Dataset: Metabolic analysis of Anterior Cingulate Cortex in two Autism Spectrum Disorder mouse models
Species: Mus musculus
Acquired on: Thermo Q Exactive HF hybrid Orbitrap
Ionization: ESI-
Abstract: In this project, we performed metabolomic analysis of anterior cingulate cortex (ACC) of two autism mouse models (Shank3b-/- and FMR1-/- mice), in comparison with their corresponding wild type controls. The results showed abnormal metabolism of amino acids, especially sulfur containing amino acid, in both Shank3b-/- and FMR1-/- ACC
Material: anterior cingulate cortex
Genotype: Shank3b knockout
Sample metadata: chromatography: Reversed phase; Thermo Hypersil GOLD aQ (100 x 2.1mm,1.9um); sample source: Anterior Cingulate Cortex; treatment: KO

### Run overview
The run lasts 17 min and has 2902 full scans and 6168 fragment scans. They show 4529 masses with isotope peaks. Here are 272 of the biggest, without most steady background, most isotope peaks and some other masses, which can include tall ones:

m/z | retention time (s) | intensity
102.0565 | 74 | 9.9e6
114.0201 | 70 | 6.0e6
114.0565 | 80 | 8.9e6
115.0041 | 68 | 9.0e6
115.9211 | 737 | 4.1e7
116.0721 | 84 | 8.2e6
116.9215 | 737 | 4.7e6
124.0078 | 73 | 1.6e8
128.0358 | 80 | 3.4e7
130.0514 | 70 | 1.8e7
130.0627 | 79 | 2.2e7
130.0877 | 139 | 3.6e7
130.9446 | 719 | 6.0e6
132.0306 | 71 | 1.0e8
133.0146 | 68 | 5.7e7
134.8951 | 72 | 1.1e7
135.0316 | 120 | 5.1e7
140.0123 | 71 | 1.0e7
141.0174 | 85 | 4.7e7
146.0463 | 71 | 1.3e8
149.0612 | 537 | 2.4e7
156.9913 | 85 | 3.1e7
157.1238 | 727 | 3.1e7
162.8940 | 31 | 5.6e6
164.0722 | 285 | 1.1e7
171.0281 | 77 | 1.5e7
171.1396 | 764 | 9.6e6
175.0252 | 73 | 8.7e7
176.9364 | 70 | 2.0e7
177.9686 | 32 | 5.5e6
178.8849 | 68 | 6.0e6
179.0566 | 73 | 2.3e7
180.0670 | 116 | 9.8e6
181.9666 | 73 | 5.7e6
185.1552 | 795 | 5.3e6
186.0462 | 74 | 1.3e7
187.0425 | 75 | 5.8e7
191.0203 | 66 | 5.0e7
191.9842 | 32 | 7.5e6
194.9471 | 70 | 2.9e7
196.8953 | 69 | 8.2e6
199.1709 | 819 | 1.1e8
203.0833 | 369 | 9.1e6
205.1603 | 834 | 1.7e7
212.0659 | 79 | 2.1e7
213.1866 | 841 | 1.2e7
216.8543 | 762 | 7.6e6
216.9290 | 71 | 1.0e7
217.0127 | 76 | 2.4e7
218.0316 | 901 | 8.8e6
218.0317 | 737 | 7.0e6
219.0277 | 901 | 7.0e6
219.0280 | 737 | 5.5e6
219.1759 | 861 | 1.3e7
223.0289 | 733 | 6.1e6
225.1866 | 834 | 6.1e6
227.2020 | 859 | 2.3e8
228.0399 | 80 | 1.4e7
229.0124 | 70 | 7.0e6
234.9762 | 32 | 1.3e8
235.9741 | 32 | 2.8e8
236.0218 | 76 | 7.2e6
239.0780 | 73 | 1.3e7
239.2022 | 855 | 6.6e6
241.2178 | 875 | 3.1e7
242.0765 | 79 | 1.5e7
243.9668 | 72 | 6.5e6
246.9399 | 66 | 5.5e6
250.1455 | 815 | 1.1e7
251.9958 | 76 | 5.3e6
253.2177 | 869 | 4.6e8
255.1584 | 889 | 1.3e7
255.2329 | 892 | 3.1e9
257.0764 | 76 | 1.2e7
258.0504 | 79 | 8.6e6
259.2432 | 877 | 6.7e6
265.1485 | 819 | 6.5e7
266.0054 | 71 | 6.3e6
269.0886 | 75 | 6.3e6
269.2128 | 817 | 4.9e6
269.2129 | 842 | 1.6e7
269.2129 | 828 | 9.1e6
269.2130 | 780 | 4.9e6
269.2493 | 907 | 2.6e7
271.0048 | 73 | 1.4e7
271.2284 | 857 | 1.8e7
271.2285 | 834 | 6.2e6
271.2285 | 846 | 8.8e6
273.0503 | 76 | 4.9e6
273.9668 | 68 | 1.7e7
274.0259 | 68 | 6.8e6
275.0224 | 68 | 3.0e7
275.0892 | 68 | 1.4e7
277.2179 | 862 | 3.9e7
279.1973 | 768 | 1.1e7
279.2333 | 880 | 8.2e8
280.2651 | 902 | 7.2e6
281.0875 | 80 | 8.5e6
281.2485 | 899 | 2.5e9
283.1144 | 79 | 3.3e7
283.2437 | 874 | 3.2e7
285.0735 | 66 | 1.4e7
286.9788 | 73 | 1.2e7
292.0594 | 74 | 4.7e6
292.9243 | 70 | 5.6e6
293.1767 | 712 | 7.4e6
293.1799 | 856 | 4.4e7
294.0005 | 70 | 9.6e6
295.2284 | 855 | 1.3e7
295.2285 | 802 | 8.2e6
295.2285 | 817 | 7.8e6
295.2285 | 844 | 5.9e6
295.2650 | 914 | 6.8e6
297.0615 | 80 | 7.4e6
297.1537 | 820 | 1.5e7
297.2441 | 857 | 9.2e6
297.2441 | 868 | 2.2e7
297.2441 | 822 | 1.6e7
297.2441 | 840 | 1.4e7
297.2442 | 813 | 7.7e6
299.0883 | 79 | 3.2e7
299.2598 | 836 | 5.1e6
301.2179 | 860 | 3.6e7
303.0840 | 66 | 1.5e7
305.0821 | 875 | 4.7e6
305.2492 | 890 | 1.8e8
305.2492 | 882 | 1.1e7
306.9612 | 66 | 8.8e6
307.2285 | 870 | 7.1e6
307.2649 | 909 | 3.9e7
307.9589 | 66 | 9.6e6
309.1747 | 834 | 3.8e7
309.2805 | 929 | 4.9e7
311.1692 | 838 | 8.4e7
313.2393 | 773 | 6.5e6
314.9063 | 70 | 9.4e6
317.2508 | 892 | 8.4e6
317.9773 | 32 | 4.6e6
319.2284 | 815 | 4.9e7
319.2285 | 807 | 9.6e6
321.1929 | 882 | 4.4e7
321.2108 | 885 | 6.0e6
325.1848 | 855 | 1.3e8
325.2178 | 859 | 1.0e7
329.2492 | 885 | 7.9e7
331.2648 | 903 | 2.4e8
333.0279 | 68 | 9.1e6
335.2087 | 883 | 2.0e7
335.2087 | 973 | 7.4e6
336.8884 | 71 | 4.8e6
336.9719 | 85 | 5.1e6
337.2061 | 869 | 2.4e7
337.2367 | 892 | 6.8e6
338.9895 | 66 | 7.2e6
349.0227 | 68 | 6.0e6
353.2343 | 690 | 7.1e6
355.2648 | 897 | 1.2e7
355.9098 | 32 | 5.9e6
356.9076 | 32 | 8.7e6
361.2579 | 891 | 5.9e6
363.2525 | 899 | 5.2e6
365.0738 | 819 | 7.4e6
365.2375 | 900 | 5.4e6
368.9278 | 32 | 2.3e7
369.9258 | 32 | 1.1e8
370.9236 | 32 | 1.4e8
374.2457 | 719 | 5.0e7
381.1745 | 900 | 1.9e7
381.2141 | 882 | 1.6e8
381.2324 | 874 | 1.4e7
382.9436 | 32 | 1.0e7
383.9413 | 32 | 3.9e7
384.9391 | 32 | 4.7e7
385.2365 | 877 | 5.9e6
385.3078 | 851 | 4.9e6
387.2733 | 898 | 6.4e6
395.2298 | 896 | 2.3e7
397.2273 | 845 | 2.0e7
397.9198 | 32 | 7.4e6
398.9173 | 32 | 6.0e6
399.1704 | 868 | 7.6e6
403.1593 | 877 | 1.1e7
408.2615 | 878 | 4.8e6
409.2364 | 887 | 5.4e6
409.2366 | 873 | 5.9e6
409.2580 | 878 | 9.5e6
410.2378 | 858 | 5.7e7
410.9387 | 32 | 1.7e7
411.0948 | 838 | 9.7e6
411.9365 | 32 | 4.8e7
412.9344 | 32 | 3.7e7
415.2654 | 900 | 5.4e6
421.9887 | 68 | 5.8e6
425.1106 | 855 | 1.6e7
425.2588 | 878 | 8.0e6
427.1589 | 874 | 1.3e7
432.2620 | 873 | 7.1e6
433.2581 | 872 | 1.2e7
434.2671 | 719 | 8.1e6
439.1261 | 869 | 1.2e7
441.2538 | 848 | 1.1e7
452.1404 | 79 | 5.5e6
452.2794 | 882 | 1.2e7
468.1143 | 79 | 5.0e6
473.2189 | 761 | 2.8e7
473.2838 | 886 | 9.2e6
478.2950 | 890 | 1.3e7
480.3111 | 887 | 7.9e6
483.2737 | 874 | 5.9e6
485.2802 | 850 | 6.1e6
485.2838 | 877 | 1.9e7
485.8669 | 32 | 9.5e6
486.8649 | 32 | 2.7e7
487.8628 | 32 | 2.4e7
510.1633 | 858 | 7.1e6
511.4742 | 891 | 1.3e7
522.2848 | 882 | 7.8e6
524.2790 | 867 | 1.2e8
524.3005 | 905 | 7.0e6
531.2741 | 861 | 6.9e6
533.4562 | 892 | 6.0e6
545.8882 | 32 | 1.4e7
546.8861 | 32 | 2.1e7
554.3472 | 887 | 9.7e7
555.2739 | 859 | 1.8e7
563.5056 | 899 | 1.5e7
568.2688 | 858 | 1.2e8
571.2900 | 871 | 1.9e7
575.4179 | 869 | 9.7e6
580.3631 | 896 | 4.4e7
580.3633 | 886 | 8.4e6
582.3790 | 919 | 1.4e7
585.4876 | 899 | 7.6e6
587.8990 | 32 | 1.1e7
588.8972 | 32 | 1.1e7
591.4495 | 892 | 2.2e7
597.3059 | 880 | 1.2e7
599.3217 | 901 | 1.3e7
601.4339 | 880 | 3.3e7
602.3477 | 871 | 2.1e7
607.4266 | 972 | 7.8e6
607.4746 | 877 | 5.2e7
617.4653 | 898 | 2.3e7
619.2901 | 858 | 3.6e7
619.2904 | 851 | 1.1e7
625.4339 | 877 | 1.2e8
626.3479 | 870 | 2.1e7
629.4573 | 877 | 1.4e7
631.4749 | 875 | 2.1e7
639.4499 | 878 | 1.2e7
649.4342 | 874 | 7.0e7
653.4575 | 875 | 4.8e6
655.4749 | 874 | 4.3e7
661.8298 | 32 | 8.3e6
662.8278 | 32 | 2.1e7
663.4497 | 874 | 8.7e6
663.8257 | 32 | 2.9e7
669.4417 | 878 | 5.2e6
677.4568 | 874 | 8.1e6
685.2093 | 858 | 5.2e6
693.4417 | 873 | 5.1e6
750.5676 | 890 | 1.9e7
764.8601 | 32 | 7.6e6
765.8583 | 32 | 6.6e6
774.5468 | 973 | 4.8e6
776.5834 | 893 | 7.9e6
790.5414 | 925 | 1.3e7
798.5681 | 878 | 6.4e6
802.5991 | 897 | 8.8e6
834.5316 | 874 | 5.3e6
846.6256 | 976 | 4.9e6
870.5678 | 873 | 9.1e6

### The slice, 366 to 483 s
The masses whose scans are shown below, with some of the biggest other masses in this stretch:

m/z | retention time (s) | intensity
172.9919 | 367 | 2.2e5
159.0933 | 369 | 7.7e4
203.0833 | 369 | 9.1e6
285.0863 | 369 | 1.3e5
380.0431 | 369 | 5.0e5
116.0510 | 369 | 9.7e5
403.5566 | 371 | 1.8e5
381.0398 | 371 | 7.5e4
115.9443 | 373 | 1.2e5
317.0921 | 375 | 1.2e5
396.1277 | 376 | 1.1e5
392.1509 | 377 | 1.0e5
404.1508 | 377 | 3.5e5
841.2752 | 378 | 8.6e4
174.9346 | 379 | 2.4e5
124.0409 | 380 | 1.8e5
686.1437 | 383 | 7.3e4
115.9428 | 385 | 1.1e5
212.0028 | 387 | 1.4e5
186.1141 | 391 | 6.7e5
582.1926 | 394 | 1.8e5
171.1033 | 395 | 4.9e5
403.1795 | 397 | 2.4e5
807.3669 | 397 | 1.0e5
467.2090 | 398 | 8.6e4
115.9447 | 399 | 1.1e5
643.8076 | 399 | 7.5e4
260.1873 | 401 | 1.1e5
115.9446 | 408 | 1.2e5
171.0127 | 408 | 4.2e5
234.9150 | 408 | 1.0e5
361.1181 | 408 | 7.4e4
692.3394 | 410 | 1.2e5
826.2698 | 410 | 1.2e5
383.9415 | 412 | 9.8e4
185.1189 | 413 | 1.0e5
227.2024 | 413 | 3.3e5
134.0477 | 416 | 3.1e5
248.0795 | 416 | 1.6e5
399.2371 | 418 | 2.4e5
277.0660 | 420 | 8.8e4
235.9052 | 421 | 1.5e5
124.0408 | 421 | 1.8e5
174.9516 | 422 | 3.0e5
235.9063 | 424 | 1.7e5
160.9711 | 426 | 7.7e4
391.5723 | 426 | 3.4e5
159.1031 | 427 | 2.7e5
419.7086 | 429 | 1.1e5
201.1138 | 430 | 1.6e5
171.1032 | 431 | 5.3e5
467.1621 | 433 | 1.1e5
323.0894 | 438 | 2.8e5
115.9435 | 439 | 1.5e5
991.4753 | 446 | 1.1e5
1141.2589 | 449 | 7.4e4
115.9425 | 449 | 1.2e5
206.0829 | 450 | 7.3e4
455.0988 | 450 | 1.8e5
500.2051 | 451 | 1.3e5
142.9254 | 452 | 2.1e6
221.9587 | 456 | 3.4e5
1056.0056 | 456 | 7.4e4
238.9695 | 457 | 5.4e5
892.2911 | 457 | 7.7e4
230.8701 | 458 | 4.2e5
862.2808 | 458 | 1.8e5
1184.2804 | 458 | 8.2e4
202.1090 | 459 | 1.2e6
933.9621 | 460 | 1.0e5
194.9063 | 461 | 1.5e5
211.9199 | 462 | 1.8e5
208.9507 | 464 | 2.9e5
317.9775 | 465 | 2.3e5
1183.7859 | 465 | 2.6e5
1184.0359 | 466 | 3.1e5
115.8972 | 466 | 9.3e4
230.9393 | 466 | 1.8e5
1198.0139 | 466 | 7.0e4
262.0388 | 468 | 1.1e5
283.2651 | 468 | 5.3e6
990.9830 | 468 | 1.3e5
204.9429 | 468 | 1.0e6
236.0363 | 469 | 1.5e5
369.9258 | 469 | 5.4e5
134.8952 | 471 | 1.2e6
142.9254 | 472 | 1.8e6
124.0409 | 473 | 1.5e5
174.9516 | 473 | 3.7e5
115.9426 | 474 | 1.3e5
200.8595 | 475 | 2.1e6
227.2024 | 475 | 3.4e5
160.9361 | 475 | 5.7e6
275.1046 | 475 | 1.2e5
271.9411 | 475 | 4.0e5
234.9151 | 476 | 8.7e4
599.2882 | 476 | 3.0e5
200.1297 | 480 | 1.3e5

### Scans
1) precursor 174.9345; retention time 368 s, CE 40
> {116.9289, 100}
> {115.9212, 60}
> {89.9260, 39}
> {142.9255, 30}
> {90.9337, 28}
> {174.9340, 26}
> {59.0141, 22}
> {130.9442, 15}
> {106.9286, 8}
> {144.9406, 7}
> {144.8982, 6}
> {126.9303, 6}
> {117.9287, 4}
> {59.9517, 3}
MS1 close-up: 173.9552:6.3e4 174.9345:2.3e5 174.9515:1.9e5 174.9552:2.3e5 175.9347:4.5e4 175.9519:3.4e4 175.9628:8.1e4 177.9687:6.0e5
Likely inorganic or metal-containing ion. Confidence 0.80. The spectrum may be mixed.

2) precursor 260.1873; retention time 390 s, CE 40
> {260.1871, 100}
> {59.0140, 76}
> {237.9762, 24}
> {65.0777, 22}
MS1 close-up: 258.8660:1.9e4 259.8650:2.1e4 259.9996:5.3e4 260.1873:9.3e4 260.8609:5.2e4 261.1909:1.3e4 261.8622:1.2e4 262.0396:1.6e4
Composition C13H26NO4-; not identified further. Confidence 0.95.

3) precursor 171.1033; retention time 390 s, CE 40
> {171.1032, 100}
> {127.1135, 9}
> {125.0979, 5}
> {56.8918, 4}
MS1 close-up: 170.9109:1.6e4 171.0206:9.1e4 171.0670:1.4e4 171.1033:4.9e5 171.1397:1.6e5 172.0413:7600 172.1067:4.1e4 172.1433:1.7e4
Composition C9H15O3-; not identified further. Confidence 0.99.

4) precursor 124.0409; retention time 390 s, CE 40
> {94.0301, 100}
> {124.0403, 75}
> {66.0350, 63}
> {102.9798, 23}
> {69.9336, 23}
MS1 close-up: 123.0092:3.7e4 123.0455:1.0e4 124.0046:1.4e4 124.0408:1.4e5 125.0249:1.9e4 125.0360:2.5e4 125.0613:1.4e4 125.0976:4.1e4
Ion C6H6NO2-, likely [M-H]- of C6H7NO2; structure open. Confidence 0.91.
Candidates for C6H7NO2 [M-H]-, with the chance of each:
  5-(hydroxymethyl)-1H-pyrrole-2-carbaldehyde, O=Cc1ccc(CO)[nH]1: 0.20
  3-Hydroxypyridine-2-methanol, OCc1ncccc1O: 0.05
  not listed: 0.75

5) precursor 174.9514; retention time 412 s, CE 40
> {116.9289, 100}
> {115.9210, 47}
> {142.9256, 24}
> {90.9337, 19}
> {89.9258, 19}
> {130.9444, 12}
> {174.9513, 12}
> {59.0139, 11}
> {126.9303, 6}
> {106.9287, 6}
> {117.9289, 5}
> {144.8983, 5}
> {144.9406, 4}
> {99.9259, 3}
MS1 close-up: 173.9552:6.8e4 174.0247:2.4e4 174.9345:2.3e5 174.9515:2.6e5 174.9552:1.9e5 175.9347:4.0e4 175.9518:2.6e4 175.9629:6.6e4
Likely inorganic or metal-containing ion. Confidence 0.80. The spectrum may be mixed.

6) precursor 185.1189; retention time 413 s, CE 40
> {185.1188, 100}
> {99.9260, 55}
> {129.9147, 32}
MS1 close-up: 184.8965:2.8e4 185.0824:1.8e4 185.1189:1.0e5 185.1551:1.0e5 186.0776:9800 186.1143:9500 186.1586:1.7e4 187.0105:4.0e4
Ion formula probably C10H17O3-. The spectrum may be mixed.

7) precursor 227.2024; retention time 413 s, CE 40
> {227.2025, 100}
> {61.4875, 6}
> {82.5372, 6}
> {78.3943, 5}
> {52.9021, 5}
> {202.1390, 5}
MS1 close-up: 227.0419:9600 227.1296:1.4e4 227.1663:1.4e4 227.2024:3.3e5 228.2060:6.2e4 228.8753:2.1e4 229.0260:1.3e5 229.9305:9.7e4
Ion formula probably C14H27O2-. This scan alone may not settle the call.

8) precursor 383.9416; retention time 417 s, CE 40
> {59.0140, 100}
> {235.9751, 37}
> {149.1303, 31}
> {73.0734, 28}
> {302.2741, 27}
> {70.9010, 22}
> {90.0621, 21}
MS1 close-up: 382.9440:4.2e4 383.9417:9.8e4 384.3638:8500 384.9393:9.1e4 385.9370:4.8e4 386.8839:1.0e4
Unknown.

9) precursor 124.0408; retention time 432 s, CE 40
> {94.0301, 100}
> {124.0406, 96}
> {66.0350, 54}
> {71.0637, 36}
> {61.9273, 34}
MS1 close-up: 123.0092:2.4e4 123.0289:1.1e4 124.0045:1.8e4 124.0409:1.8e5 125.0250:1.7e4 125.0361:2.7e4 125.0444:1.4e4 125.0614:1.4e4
Ion C6H6NO2-, likely [M-H]- of C6H7NO2; structure open. Confidence 0.91.
Candidates for C6H7NO2 [M-H]-, with the chance of each:
  5-(hydroxymethyl)-1H-pyrrole-2-carbaldehyde, O=Cc1ccc(CO)[nH]1: 0.24
  3-Hydroxypyridine-2-methanol, OCc1ncccc1O: 0.06
  not listed: 0.70

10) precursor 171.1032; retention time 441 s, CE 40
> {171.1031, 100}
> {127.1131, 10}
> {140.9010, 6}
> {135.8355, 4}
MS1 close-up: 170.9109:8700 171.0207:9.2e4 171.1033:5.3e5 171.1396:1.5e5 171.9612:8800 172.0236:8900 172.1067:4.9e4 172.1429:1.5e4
Composition C9H15O3-; not identified further. Confidence 0.96.

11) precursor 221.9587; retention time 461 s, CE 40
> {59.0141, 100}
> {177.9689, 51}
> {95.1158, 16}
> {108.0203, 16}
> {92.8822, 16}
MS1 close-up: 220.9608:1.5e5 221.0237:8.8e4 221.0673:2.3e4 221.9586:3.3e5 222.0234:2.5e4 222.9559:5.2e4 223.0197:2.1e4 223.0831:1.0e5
Neutral losses: CO2 to 177.9689.

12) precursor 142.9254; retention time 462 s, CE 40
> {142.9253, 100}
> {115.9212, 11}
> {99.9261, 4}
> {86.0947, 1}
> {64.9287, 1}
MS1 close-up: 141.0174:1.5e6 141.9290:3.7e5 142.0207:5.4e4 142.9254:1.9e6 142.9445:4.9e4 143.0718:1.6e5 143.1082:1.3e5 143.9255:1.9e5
Ion formula probably C3BrN2-. This scan alone may not settle the call.

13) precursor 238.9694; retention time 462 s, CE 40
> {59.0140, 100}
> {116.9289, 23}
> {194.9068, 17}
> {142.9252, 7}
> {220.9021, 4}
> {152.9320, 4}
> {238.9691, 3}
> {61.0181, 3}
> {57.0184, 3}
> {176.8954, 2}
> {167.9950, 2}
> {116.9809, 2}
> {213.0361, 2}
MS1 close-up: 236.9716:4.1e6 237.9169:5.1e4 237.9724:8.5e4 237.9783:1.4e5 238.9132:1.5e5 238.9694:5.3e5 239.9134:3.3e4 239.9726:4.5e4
Formula candidates: C6H7O6S2-, score 0.37.

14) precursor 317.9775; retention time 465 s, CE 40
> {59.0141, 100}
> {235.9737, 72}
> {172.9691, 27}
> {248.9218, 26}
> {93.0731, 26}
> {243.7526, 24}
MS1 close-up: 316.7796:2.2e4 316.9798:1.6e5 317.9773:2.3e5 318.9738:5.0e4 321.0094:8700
Likely inorganic or metal-containing ion. Confidence 0.65.

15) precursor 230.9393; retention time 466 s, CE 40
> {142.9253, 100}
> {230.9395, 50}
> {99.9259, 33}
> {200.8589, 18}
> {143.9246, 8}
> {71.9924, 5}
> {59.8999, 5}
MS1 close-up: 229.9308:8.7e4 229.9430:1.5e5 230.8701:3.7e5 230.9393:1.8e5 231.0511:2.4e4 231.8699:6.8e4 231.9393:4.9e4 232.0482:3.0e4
Likely inorganic or metal-containing ion. Confidence 0.80. The spectrum may be mixed.

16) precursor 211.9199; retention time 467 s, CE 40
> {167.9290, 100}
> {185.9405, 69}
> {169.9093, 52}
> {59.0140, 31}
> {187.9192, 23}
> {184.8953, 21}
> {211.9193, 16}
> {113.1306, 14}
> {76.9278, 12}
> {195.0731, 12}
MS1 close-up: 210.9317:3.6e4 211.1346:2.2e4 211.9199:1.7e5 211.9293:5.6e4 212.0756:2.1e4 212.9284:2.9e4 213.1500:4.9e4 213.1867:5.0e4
Likely inorganic or metal-containing ion. Confidence 0.80.

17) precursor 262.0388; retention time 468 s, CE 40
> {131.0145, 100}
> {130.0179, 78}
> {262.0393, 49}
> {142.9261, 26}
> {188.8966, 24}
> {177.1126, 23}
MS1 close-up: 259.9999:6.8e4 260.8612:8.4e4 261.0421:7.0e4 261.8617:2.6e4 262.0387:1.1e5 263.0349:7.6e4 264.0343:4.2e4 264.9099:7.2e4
Formula candidates: C12H9ClN3O2-, score 0.13.

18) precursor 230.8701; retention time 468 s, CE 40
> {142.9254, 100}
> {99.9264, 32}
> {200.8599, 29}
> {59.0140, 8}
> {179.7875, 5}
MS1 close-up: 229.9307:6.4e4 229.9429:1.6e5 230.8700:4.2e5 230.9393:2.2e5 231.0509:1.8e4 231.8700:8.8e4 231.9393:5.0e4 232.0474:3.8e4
Likely inorganic or metal-containing ion. Confidence 0.80.

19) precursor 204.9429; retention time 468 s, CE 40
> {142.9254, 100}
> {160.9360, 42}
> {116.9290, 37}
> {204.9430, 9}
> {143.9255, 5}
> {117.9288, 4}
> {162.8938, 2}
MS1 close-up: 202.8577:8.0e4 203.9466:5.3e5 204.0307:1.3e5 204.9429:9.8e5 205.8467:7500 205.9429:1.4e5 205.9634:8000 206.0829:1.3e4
Likely inorganic or metal-containing ion. Confidence 0.80.

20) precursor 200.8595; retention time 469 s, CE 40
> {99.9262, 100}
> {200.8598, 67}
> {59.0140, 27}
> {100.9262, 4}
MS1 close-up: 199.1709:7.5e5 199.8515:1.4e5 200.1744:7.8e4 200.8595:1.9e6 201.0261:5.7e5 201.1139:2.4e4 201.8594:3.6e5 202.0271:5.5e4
Likely inorganic or metal-containing ion. This scan alone may not settle the call. Confidence 0.78.

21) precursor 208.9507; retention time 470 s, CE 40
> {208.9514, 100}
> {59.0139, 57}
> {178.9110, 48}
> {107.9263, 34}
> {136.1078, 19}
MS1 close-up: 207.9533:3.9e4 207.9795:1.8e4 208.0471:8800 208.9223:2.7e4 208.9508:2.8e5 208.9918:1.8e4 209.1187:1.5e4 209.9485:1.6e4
Likely inorganic or metal-containing ion. This scan alone may not settle the call. Confidence 0.78.

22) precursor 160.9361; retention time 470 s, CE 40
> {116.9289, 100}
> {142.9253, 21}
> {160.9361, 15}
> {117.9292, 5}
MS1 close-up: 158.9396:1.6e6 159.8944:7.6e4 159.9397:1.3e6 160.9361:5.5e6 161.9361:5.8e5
Likely inorganic or metal-containing ion. Confidence 0.80.

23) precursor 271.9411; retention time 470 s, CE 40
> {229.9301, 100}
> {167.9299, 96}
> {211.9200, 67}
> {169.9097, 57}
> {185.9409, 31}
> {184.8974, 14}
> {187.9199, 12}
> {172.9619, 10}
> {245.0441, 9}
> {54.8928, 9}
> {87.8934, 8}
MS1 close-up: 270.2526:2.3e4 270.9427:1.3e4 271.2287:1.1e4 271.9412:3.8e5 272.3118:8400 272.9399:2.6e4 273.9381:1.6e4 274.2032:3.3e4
Likely inorganic or metal-containing ion. Confidence 0.80.

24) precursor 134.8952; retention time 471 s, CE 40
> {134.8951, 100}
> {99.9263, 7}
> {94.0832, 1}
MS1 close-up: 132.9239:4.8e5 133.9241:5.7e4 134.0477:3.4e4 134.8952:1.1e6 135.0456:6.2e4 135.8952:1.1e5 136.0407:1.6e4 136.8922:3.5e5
Likely inorganic or metal-containing ion. This scan alone may not settle the call. Confidence 0.78.

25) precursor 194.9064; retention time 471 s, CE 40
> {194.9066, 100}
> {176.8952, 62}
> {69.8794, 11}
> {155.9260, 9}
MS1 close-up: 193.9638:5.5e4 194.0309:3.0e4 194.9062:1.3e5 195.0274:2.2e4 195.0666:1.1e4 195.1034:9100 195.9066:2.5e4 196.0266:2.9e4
Likely inorganic or metal-containing ion. This scan alone may not settle the call. Confidence 0.78.

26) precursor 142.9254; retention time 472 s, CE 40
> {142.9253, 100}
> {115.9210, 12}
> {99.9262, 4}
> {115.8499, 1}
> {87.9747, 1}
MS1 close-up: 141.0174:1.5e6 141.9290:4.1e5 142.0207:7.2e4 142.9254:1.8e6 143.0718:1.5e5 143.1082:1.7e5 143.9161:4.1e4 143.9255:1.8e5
Ion formula probably C3BrN2-. This scan alone may not settle the call.

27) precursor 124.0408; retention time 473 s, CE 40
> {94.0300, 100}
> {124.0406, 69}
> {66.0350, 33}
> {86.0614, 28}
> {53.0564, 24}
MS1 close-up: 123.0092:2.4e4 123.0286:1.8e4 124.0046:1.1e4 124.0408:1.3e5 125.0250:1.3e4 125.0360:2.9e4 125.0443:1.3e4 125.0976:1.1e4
Ion C6H6NO2-, likely [M-H]- of C6H7NO2; structure open. Confidence 0.92.
Candidates for C6H7NO2 [M-H]-, with the chance of each:
  5-(hydroxymethyl)-1H-pyrrole-2-carbaldehyde, O=Cc1ccc(CO)[nH]1: 0.12
  3-Hydroxypyridine-2-methanol, OCc1ncccc1O: 0.04
  not listed: 0.84

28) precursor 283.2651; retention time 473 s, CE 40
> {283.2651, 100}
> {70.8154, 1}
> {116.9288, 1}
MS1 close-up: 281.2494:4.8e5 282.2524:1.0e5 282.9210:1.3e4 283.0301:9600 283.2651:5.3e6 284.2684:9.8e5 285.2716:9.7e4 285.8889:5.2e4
Ion formula probably C18H35O2-. This scan alone may not settle the call.

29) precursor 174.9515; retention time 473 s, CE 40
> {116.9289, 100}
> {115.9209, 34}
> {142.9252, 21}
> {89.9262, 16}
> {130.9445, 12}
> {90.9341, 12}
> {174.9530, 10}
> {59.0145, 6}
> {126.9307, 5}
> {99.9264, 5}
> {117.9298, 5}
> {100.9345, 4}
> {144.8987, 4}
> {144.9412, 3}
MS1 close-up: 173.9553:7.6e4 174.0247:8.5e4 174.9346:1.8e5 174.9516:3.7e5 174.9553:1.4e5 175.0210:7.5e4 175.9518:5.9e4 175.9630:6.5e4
Likely inorganic or metal-containing ion. Confidence 0.80. The spectrum may be mixed.

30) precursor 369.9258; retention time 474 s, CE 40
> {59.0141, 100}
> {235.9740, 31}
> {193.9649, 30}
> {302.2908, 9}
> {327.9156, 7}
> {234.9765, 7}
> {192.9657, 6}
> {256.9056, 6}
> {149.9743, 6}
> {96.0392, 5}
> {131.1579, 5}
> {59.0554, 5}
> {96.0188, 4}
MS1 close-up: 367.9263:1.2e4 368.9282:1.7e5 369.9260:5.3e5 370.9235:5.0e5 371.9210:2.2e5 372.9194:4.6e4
Likely inorganic or metal-containing ion. Confidence 0.80.

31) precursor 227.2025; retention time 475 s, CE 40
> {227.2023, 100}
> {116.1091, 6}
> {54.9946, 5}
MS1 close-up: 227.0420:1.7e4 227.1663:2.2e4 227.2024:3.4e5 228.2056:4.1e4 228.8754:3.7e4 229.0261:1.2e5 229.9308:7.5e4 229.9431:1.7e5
Ion formula probably C14H27O2-. This scan alone may not settle the call.

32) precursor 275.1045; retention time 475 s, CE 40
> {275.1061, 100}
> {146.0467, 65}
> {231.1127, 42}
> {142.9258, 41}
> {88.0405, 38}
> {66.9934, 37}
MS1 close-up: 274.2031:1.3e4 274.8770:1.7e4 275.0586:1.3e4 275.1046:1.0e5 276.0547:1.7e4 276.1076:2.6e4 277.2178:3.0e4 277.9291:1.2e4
Ion formula probably C14H15N2O4-.

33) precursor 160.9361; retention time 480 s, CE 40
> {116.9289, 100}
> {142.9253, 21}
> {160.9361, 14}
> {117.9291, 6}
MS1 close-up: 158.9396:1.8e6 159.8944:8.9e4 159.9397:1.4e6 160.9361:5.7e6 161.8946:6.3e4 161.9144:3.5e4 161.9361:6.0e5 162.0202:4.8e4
Likely inorganic or metal-containing ion. Confidence 0.80.

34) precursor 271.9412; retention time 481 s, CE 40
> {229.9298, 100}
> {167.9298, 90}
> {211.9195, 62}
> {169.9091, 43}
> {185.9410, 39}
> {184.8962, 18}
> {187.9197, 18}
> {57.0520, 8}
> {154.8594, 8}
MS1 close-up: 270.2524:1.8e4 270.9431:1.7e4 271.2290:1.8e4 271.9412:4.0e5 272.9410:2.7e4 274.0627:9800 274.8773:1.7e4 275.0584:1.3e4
Likely inorganic or metal-containing ion. Confidence 0.80.

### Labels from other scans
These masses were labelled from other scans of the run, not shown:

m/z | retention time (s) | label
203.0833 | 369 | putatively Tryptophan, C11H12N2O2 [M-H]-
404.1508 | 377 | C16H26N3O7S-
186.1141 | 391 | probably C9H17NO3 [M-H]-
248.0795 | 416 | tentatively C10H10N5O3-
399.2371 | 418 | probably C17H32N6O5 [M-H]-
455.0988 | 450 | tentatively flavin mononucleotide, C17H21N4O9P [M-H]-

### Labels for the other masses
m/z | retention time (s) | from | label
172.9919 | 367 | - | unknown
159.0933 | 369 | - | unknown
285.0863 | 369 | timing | probably [M-H+CH3COONa]- of the molecule that gives 203.0833 (putatively Tryptophan)
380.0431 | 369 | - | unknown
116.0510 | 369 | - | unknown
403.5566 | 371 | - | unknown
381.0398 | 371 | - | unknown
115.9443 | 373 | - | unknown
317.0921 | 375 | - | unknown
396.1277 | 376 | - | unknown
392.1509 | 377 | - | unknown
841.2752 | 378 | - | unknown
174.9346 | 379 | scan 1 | probably an inorganic or metal-containing ion
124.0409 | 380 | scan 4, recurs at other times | probably C6H7NO2 [M-H]- (perhaps background, or a peak's tail)
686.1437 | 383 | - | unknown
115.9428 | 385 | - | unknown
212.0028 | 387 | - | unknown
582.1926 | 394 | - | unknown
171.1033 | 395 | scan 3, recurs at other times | C9H15O3- (perhaps background, or a peak's tail)
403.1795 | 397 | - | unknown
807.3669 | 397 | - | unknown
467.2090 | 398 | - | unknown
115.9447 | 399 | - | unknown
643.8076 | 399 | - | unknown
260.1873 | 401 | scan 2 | C13H26NO4-
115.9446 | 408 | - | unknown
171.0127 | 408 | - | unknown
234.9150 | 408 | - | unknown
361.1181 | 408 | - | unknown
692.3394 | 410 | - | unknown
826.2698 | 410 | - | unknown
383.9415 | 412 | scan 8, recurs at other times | unknown (perhaps background, or a peak's tail)
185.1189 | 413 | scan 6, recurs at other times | tentatively C10H17O3- (the spectrum may be mixed) (perhaps background, or a peak's tail)
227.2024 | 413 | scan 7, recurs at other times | tentatively C14H27O2- (perhaps background, or a peak's tail)
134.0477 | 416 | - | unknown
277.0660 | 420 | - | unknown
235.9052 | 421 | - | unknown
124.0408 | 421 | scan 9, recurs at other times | probably C6H7NO2 [M-H]- (perhaps background, or a peak's tail)
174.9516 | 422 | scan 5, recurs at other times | probably an inorganic or metal-containing ion (perhaps background, or a peak's tail)
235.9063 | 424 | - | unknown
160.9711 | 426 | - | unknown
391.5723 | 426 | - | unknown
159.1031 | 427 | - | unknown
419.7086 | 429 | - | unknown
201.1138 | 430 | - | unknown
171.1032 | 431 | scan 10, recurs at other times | C9H15O3- (perhaps background, or a peak's tail)
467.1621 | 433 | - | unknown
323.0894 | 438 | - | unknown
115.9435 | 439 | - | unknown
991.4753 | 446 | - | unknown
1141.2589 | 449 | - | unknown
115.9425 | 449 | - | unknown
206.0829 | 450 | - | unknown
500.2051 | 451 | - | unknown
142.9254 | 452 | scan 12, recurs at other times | tentatively C3BrN2- (perhaps background, or a peak's tail)
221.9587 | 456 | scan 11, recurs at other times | unknown (perhaps background, or a peak's tail)
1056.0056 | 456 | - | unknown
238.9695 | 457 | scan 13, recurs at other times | unknown (perhaps background, or a peak's tail)
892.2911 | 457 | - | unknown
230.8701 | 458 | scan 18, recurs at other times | probably an inorganic or metal-containing ion (perhaps background, or a peak's tail)
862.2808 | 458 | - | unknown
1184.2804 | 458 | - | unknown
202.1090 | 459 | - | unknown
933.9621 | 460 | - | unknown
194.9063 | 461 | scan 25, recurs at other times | probably an inorganic or metal-containing ion (perhaps background, or a peak's tail)
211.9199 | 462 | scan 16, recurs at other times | probably an inorganic or metal-containing ion (perhaps background, or a peak's tail)
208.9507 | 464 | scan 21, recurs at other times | probably an inorganic or metal-containing ion (perhaps background, or a peak's tail)
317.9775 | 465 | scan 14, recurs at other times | probably an inorganic or metal-containing ion (perhaps background, or a peak's tail)
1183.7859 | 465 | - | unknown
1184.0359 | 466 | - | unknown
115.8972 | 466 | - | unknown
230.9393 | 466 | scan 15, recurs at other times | probably an inorganic or metal-containing ion (perhaps background, or a peak's tail)
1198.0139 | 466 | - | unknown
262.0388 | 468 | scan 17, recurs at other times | unknown (perhaps background, or a peak's tail)
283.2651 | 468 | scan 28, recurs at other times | tentatively C18H35O2- (perhaps background, or a peak's tail)
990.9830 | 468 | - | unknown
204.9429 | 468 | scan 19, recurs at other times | probably an inorganic or metal-containing ion (perhaps background, or a peak's tail)
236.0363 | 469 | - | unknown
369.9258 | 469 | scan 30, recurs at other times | probably an inorganic or metal-containing ion (perhaps background, or a peak's tail)
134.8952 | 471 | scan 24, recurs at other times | probably an inorganic or metal-containing ion (perhaps background, or a peak's tail)
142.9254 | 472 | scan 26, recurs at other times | tentatively C3BrN2- (perhaps background, or a peak's tail)
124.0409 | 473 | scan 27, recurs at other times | probably C6H7NO2 [M-H]- (perhaps background, or a peak's tail)
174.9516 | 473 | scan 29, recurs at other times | probably an inorganic or metal-containing ion (perhaps background, or a peak's tail)
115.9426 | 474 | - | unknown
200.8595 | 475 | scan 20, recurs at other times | probably an inorganic or metal-containing ion (perhaps background, or a peak's tail)
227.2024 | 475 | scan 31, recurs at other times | tentatively C14H27O2- (perhaps background, or a peak's tail)
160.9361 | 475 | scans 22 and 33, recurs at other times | probably an inorganic or metal-containing ion (perhaps background, or a peak's tail)
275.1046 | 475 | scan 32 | tentatively C14H15N2O4-
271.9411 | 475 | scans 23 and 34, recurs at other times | probably an inorganic or metal-containing ion (perhaps background, or a peak's tail)
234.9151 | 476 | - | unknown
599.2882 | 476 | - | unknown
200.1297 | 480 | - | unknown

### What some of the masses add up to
- At 369 s, 2 masses probably come from one molecule, putatively Tryptophan (C11H12N2O2): 203.0833 [M-H]- and 285.0863 [M-H+CH3COONa]-.